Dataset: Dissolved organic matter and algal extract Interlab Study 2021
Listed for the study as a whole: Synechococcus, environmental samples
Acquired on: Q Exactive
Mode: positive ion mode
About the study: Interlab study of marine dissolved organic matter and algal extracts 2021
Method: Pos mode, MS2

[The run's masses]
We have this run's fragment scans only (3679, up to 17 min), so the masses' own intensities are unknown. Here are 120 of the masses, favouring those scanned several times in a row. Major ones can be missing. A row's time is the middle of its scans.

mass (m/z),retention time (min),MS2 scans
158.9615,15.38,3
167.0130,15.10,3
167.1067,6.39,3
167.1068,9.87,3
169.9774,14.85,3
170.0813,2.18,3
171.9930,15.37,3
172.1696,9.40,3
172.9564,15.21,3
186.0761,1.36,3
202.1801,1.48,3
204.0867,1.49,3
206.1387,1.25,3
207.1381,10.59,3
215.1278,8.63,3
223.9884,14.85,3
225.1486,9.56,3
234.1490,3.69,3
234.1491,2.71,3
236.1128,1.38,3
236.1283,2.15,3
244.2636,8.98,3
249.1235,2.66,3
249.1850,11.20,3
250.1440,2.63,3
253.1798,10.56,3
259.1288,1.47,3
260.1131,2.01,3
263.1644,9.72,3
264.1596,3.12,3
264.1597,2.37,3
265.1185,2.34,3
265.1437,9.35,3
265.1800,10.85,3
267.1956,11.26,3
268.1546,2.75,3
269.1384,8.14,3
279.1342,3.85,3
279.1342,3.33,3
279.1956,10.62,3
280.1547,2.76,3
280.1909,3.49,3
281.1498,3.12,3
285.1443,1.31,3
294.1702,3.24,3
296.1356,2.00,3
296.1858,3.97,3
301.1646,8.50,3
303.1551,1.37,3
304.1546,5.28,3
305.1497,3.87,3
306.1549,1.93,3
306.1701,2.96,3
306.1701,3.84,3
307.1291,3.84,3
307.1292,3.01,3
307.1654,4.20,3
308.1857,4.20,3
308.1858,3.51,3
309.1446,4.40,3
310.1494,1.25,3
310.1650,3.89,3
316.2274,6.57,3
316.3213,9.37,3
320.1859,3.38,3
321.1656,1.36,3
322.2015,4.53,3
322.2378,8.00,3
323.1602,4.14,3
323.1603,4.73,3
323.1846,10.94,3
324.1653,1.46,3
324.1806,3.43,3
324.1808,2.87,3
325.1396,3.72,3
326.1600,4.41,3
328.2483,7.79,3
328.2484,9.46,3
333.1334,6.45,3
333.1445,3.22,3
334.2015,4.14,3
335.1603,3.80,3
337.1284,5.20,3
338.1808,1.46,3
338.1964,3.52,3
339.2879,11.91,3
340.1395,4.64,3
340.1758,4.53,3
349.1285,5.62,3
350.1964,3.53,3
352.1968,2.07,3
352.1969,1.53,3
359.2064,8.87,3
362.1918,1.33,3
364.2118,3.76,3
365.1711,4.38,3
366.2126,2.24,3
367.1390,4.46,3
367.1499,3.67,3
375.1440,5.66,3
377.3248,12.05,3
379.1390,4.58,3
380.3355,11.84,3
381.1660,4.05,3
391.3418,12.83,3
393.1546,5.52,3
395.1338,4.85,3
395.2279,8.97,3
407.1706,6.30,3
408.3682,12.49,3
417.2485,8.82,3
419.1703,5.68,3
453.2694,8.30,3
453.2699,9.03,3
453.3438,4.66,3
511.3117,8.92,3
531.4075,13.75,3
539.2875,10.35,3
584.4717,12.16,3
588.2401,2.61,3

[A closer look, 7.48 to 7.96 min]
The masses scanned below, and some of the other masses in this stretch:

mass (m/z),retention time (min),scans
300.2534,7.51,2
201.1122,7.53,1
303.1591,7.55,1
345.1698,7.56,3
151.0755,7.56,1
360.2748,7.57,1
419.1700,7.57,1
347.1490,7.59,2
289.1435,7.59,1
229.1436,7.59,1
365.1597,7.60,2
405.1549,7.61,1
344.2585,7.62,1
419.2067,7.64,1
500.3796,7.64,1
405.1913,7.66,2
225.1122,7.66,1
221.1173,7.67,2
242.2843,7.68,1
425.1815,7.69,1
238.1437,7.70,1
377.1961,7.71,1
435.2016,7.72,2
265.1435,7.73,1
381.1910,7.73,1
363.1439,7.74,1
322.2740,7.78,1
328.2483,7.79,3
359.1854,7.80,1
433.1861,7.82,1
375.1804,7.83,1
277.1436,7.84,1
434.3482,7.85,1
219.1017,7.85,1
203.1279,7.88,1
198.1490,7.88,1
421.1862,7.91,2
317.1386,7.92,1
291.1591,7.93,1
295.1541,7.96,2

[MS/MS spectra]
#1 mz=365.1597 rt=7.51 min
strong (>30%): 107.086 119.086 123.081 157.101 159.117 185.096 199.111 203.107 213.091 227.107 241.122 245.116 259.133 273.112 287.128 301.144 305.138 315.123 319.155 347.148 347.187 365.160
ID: Likely formula C19H24O7 ([M+H]+, ion C19H25O7+). Confidence 0.86.
Peak assignments:
- 107.086 = C8H11+
- 119.086 = C9H11+
- 157.101 = C12H13+
- 159.117 = C12H15+
- 199.111 = C14H15O+
- 203.107 = C13H15O2+
- 213.091 = C14H13O2+
- 227.107 = C15H15O2+
- 241.122 = C16H17O2+
- 259.133 = C16H19O3+
- 273.112 = C16H17O4+ loss of C3H8O3
- 287.128 = C17H19O4+ loss of C2H6O3
- 301.144 = C18H21O4+ loss of CH2O2 + H2O
- 305.138 = C17H21O5+ loss of C2H4O2
- 315.123 = C18H19O5+
- 319.155 = C18H23O5+ loss of CH2O2
- 365.160 = C19H25O7+ precursor

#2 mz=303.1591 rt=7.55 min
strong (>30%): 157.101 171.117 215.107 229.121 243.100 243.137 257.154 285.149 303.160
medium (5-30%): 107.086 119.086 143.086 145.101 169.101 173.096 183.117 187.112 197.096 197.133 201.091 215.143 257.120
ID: Ion formula C18H23O4+; adduct and structure open. Confidence 0.99.
Peak assignments:
- 107.086 = C8H11+
- 119.086 = C9H11+
- 143.086 = C11H11+
- 145.101 = C11H13+
- 157.101 = C12H13+
- 169.101 = C13H13+
- 171.117 = C13H15+
- 173.096 = C12H13O+
- 183.117 = C14H15+
- 187.112 = C13H15O+
- 197.096 = C14H13O+
- 197.133 = C15H17+
- 201.091 = C13H13O2+
- 215.107 = C14H15O2+ loss of C4H8O2
- 257.154 = C17H21O2+ loss of CH2O2
- 285.149 = C18H21O3+ loss of H2O
- 303.160 = C18H23O4+ precursor

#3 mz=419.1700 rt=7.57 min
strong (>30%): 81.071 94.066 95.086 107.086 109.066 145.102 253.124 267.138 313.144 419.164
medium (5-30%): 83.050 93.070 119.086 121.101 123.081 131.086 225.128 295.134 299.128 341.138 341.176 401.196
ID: Small ions: 145.102 C11H13+, 131.086 C10H11+, 119.086 C9H11+, 109.066 C7H9O+, 107.086 C8H11+, 95.086 C7H11+, 94.066 C6H8N+, 93.070 C7H9+, 83.050 C5H7O+, 81.071 C6H9+.

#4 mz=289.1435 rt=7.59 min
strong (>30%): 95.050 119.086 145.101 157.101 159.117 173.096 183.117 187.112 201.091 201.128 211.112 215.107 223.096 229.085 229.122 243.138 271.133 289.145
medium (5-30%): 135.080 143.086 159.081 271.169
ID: Ion formula C17H21O4+; adduct and structure open. Confidence 1.00.
Peak assignments:
- 95.050 = C6H7O+
- 119.086 = C9H11+
- 135.080 = C9H11O+
- 143.086 = C11H11+
- 145.101 = C11H13+
- 157.101 = C12H13+
- 159.081 = C11H11O+
- 159.117 = C12H15+
- 173.096 = C12H13O+
- 183.117 = C14H15+
- 187.112 = C13H15O+
- 201.091 = C13H13O2+ loss of C4H8O2
- 201.128 = C14H17O+ loss of C3H4O3
- 211.112 = C15H15O+ loss of C2H6O3
- 215.107 = C14H15O2+ loss of C3H6O2
- 223.096 = C12H15O4+ loss of C5H6
- 243.138 = C16H19O2+ loss of CH2O2
- 271.133 = C17H19O3+ loss of H2O
- 289.145 = C17H21O4+ precursor

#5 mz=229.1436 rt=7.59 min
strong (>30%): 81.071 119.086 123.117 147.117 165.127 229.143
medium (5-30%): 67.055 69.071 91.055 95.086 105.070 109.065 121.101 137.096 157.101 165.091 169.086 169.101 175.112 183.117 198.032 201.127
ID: Probably FA 12:2;O2, C12H20O4, as [M+H]+. Confidence 0.71.
Peak assignments:
- 67.055 = C5H7+
- 69.071 = C5H9+
- 81.071 = C6H9+
- 91.055 = C7H7+
- 95.086 = C7H11+
- 105.070 = C8H9+
- 109.065 = C7H9O+
- 119.086 = C9H11+
- 123.117 = C9H15+
- 137.096 = C9H13O+ loss of C3H8O3
- 147.117 = C11H15+
- 157.101 = C12H13+
- 165.091 = C10H13O2+
- 165.127 = C11H17O+ loss of CH2O2 + H2O
- 169.086 = C9H13O3+ loss of C3H8O
- 175.112 = C12H15O+ loss of 3 H2O
- 229.143 = C12H21O4+ precursor

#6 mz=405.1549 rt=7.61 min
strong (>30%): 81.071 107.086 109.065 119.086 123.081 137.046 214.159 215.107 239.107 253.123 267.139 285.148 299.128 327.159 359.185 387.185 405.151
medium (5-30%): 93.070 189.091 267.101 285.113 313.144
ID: Best ion formula, uncertain: C21H25O8+. Possibly formed in the source. Confidence 0.84.
Peak assignments:
- 81.071 = C6H9+
- 93.070 = C7H9+
- 107.086 = C8H11+
- 109.065 = C7H9O+
- 119.086 = C9H11+
- 189.091 = C12H13O2+
- 215.107 = C14H15O2+
- 239.107 = C16H15O2+
- 253.123 = C17H17O2+
- 267.139 = C18H19O2+
- 285.113 = C17H17O4+
- 285.148 = C18H21O3+
- 299.128 = C18H19O4+
- 313.144 = C19H21O4+ loss of C2H4O4
- 327.159 = C20H23O4+ loss of CH2O4
- 405.151 = C21H25O8+ precursor

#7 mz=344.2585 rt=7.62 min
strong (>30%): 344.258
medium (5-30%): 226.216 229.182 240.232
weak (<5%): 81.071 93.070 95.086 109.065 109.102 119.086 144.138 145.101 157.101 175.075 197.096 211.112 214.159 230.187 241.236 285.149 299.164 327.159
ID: Likely formula C22H33NO2 ([M+H]+, ion C22H34NO2+). Confidence 0.72.
Peak assignments:
- 81.071 = C6H9+
- 93.070 = C7H9+
- 95.086 = C7H11+
- 109.065 = C7H9O+
- 109.102 = C8H13+
- 119.086 = C9H11+
- 144.138 = C8H18NO+
- 145.101 = C11H13+
- 157.101 = C12H13+
- 175.075 = C11H11O2+
- 214.159 = C15H20N+
- 226.216 = C14H28NO+
- 229.182 = C16H23N+•
- 344.258 = C22H34NO2+ precursor

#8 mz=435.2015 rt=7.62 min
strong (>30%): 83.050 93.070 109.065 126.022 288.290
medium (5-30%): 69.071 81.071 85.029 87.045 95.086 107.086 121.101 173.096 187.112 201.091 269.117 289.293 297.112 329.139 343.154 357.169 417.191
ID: Likely formula C23H30O8 ([M+H]+, ion C23H31O8+). Confidence 0.96.
Peak assignments:
- 69.071 = C5H9+
- 81.071 = C6H9+
- 83.050 = C5H7O+
- 85.029 = C4H5O2+
- 87.045 = C4H7O2+
- 93.070 = C7H9+
- 95.086 = C7H11+
- 107.086 = C8H11+
- 109.065 = C7H9O+
- 173.096 = C12H13O+
- 187.112 = C13H15O+
- 201.091 = C13H13O2+
- 269.117 = C17H17O3+
- 329.139 = C19H21O5+
- 343.154 = C20H23O5+ loss of C3H8O3
- 417.191 = C23H29O7+ loss of H2O

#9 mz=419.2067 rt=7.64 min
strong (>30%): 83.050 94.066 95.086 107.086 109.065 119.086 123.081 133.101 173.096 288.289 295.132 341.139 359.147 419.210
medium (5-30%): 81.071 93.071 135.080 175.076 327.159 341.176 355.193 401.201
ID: Likely formula C23H30O7 ([M+H]+, ion C23H31O7+). Confidence 0.85.
Peak assignments:
- 81.071 = C6H9+
- 83.050 = C5H7O+
- 93.071 = C7H9+
- 95.086 = C7H11+
- 107.086 = C8H11+
- 109.065 = C7H9O+
- 119.086 = C9H11+
- 135.080 = C9H11O+
- 175.076 = C11H11O2+
- 327.159 = C20H23O4+ loss of C3H8O3
- 341.139 = C20H21O5+
- 341.176 = C21H25O4+ loss of C2H6O3
- 355.193 = C22H27O4+ loss of CH2O2 + H2O
- 419.210 = C23H31O7+ precursor

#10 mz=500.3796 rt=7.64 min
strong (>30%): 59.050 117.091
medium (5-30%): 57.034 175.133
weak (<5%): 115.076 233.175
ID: [M+NH4]+ of C24H50O9; best candidate, uncertain: PPG (8), CC(O)COC(C)COC(C)COC(C)COC(C)COC(C)COC(C)COC(C)CO. Confidence 0.70.
Possible structures for C24H50O9 [M+NH4]+ (probability):
- PPG (8), CC(O)COC(C)COC(C)COC(C)COC(C)COC(C)COC(C)COC(C)CO (0.70)
- CC(O)COC(C)COC(C)COC(C)COCC(C)OCC(C)OCC(C)OCC(C)O (0.06)
- none of these (0.24)
Peak assignments:
- 57.034 = C3H5O+
- 59.050 = C3H7O+
- 117.091 = C6H13O2+
- 175.133 = C9H19O3+
- 233.175 = C12H25O4+

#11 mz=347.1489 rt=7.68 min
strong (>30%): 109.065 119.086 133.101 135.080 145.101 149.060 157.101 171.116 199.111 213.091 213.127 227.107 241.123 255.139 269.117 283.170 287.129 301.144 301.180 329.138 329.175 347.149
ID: Ion formula C19H23O6+; adduct and structure open. Confidence 1.00.
Peak assignments:
- 109.065 = C7H9O+
- 119.086 = C9H11+
- 135.080 = C9H11O+
- 145.101 = C11H13+
- 149.060 = C9H9O2+
- 157.101 = C12H13+
- 199.111 = C14H15O+
- 213.091 = C14H13O2+
- 227.107 = C15H15O2+
- 241.123 = C16H17O2+
- 255.139 = C17H19O2+ loss of C2H4O4
- 269.117 = C17H17O3+ loss of C2H6O3
- 287.129 = C17H19O4+ loss of C2H4O2
- 301.144 = C18H21O4+ loss of CH2O2
- 347.149 = C19H23O6+ precursor

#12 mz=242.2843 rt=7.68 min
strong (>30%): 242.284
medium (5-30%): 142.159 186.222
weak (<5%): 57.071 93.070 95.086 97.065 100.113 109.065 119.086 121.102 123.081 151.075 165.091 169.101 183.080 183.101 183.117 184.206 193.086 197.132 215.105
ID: Tentatively Tetrabutylammonium, CCCC[N+](CCCC)(CCCC)CCCC or a related isomer (C16H36N, [M]+). Confidence 0.66. Likely class: Organonitrogen compounds.
Possible structures for C16H36N [M]+ (probability):
- Tetrabutylammonium, CCCC[N+](CCCC)(CCCC)CCCC (0.18)
- none of these (0.82)
Peak assignments:
- 57.071 = C4H9+
- 100.113 = C6H14N+
- 142.159 = C9H20N+
- 184.206 = C12H26N+ loss of C4H10
- 186.222 = C12H28N+ loss of C4H8
- 242.284 = C16H36N+ precursor

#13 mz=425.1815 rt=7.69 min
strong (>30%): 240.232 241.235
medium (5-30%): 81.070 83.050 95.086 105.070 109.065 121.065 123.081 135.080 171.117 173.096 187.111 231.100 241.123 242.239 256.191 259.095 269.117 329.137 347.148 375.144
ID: Best ion formula, uncertain: C21H29O9+. This ion alone may not settle the call. Some main peaks are unassigned, so the spectrum may be mixed.

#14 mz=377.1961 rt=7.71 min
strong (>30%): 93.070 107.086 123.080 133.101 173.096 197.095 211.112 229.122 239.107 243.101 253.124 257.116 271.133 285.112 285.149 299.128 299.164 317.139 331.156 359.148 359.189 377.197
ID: Likely formula C21H28O6 ([M+H]+, ion C21H29O6+). Confidence 0.82.
Peak assignments:
- 93.070 = C7H9+
- 107.086 = C8H11+
- 173.096 = C12H13O+
- 211.112 = C15H15O+
- 229.122 = C15H17O2+
- 271.133 = C17H19O3+
- 285.149 = C18H21O3+ loss of C3H8O3
- 299.128 = C18H19O4+
- 299.164 = C19H23O3+ loss of C2H6O3
- 317.139 = C18H21O5+ loss of C3H8O
- 331.156 = C19H23O5+ loss of C2H6O
- 377.197 = C21H29O6+ precursor

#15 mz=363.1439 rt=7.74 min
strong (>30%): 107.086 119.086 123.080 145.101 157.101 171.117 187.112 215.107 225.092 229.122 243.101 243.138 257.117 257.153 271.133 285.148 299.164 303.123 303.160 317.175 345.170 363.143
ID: Likely formula C19H22O7 ([M+H]+, ion C19H23O7+). Confidence 0.86.
Possible structures for C19H22O7 [M+H]+ (probability):
- Nagilactone C, CC(C)c1oc(=O)cc2c1C(O)C1OC(=O)C3(C)C(O)C4OC4C2(C)C13 (0.14)
- CC1C(=O)OC2CC34C5OC(=O)C3(OC3OC(=O)C(C)C34C(C)C5C)C21 (0.04)
- none of these (0.82)
Peak assignments:
- 107.086 = C8H11+
- 119.086 = C9H11+
- 145.101 = C11H13+
- 157.101 = C12H13+
- 171.117 = C13H15+
- 187.112 = C13H15O+
- 215.107 = C14H15O2+
- 225.092 = C15H13O2+
- 229.122 = C15H17O2+
- 243.138 = C16H19O2+
- 257.153 = C17H21O2+
- 271.133 = C17H19O3+ loss of C2H4O4
- 285.148 = C18H21O3+ loss of CH2O4
- 303.123 = C17H19O5+ loss of C2H4O2
- 363.143 = C19H23O7+ precursor

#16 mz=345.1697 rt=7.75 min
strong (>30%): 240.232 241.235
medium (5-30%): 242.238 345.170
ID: Best ion formula, uncertain: C20H25O5+. A better scan would help confirm this. Some main peaks are unassigned, so the spectrum may be mixed.

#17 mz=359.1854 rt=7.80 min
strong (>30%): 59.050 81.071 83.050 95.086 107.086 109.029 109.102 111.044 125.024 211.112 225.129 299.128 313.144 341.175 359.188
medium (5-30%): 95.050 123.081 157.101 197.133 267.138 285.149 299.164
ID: Likely formula C21H26O5 ([M+H]+, ion C21H27O5+). Confidence 0.84.
Peak assignments:
- 59.050 = C3H7O+
- 81.071 = C6H9+
- 83.050 = C5H7O+
- 95.050 = C6H7O+
- 95.086 = C7H11+
- 107.086 = C8H11+
- 109.029 = C6H5O2+
- 109.102 = C8H13+
- 111.044 = C6H7O2+
- 125.024 = C6H5O3+
- 197.133 = C15H17+
- 211.112 = C15H15O+
- 225.129 = C16H17O+
- 267.138 = C18H19O2+ loss of C3H8O3
- 285.149 = C18H21O3+ loss of C3H6O2
- 299.128 = C18H19O4+ loss of C3H8O
- 299.164 = C19H23O3+ loss of C2H4O2
- 313.144 = C19H21O4+ loss of C2H6O
- 341.175 = C21H25O4+ loss of H2O
- 359.188 = C21H27O5+ precursor

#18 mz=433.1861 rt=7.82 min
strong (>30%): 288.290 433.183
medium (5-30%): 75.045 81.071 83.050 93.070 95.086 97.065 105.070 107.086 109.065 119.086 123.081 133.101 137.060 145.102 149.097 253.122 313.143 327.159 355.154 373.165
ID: Likely formula C23H28O8 ([M+H]+, ion C23H29O8+). Confidence 0.78.
Possible structures for C23H28O8 [M+H]+ (probability):
- Salvinorin A, COC(=O)C1CC(OC(C)=O)C(=O)C2C1(C)CCC1C(=O)OC(c3ccoc3)CC12C (0.10)
- none of these (0.90)
Peak assignments:
- 75.045 = C3H7O2+
- 81.071 = C6H9+
- 83.050 = C5H7O+
- 93.070 = C7H9+
- 95.086 = C7H11+
- 97.065 = C6H9O+
- 105.070 = C8H9+
- 107.086 = C8H11+
- 109.065 = C7H9O+
- 119.086 = C9H11+
- 137.060 = C8H9O2+
- 145.102 = C11H13+
- 149.097 = C10H13O+
- 253.122 = C17H17O2+
- 313.143 = C19H21O4+
- 355.154 = C21H23O5+ loss of C2H6O3
- 373.165 = C21H25O6+ loss of C2H4O2
- 433.183 = C23H29O8+ precursor

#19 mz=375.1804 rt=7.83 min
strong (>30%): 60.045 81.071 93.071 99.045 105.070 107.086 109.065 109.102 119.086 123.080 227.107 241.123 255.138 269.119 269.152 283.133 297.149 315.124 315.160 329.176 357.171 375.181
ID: Likely formula C21H26O6 ([M+H]+, ion C21H27O6+). Confidence 0.85.
Peak assignments:
- 81.071 = C6H9+
- 93.071 = C7H9+
- 99.045 = C5H7O2+
- 105.070 = C8H9+
- 107.086 = C8H11+
- 109.065 = C7H9O+
- 109.102 = C8H13+
- 119.086 = C9H11+
- 227.107 = C15H15O2+
- 241.123 = C16H17O2+
- 255.138 = C17H19O2+
- 269.119 = C17H17O3+
- 283.133 = C18H19O3+ loss of C3H8O3
- 297.149 = C19H21O3+ loss of C2H6O3
- 315.124 = C18H19O5+ loss of C3H8O
- 315.160 = C19H23O4+ loss of C2H4O2
- 329.176 = C20H25O4+ loss of CH2O2
- 357.171 = C21H25O5+ loss of H2O
- 375.181 = C21H27O6+ precursor

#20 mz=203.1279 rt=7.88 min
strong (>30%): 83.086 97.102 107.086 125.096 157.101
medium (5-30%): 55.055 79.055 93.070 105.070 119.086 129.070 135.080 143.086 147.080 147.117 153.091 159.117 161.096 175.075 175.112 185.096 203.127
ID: Likely formula C10H18O4 ([M+H]+, ion C10H19O4+). A better scan would help confirm this. Confidence 0.90.
Possible structures for C10H18O4 [M+H]+ (probability):
- COC(=O)CCCCCCCC(=O)O (0.16)
- Sebacic acid, O=C(O)CCCCCCCCC(=O)O (0.08)
- none of these (0.76)
Peak assignments:
- 55.055 = C4H7+
- 79.055 = C6H7+
- 83.086 = C6H11+
- 93.070 = C7H9+
- 97.102 = C7H13+
- 105.070 = C8H9+
- 107.086 = C8H11+
- 119.086 = C9H11+
- 125.096 = C8H13O+ loss of C2H6O3
- 135.080 = C9H11O+
- 153.091 = C9H13O2+
- 203.127 = C10H19O4+ precursor

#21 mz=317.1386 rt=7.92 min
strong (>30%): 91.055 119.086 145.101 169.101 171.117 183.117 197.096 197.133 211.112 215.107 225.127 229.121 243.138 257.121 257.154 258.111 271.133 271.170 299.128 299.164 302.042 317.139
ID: Ion formula C18H21O5+; adduct and structure open. Confidence 0.97.
Peak assignments:
- 91.055 = C7H7+
- 119.086 = C9H11+
- 145.101 = C11H13+
- 169.101 = C13H13+
- 171.117 = C13H15+
- 183.117 = C14H15+
- 197.096 = C14H13O+
- 197.133 = C15H17+
- 211.112 = C15H15O+
- 215.107 = C14H15O2+
- 225.127 = C16H17O+ loss of C2H4O4
- 243.138 = C16H19O2+ loss of C2H2O3
- 271.133 = C17H19O3+ loss of CH2O2
- 299.128 = C18H19O4+ loss of H2O
- 317.139 = C18H21O5+ precursor

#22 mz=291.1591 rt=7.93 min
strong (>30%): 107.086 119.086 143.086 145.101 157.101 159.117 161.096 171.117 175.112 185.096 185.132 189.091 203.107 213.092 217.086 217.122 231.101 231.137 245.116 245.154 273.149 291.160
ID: Ion formula C17H23O4+; adduct and structure open. Confidence 1.00.
Peak assignments:
- 107.086 = C8H11+
- 119.086 = C9H11+
- 143.086 = C11H11+
- 145.101 = C11H13+
- 157.101 = C12H13+
- 159.117 = C12H15+
- 161.096 = C11H13O+
- 171.117 = C13H15+
- 175.112 = C12H15O+
- 185.096 = C13H13O+
- 185.132 = C14H17+
- 189.091 = C12H13O2+
- 203.107 = C13H15O2+ loss of C4H8O2
- 213.092 = C14H13O2+
- 217.086 = C13H13O3+ loss of C4H10O
- 245.154 = C16H21O2+ loss of CH2O2
- 273.149 = C17H21O3+ loss of H2O
- 291.160 = C17H23O4+ precursor

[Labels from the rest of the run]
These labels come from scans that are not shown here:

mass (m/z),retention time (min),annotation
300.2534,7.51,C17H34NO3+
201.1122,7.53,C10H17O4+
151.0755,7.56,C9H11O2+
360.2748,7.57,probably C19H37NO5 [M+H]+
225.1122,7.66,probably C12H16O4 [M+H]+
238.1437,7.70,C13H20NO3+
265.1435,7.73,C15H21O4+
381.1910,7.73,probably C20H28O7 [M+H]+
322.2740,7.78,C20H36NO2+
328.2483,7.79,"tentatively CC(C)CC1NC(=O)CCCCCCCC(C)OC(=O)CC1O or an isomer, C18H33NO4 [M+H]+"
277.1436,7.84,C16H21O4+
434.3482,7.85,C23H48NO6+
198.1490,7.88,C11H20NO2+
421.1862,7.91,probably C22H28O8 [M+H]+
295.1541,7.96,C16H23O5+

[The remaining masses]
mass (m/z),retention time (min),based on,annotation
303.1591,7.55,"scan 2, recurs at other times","C18H23O4+ (perhaps background, or a peak's tail)"
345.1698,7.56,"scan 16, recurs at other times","tentatively C20H25O5+ (the spectrum may be mixed) (perhaps background, or a peak's tail)"
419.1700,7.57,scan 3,unknown
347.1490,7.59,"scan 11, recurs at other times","C19H23O6+ (perhaps background, or a peak's tail)"
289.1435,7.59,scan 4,C17H21O4+
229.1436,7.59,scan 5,"likely FA 12:2;O2, C12H20O4 [M+H]+"
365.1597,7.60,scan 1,probably C19H24O7 [M+H]+
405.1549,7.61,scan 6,tentatively C21H25O8+
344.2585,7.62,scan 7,probably C22H33NO2 [M+H]+
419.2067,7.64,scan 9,probably C23H30O7 [M+H]+
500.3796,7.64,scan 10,"tentatively PPG (8), C24H50O9 [M+NH4]+, usually a lab contaminant"
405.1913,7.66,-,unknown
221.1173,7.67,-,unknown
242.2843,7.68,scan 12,"tentatively Tetrabutylammonium or an isomer, C16H36N [M]+, usually a lab contaminant"
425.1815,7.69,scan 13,tentatively C21H29O9+ (the spectrum may be mixed)
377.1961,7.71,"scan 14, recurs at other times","probably C21H28O6 [M+H]+ (perhaps background, or a peak's tail)"
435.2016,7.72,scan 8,probably C23H30O8 [M+H]+
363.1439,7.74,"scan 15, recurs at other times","probably C19H22O7 [M+H]+ (perhaps background, or a peak's tail)"
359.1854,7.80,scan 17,probably C21H26O5 [M+H]+
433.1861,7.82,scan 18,probably C23H28O8 [M+H]+
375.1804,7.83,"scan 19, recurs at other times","probably C21H26O6 [M+H]+ (perhaps background, or a peak's tail)"
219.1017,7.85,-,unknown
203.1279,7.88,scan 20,probably C10H18O4 [M+H]+
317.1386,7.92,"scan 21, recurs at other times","C18H21O5+ (perhaps background, or a peak's tail)"
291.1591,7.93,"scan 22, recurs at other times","C17H23O4+ (perhaps background, or a peak's tail)"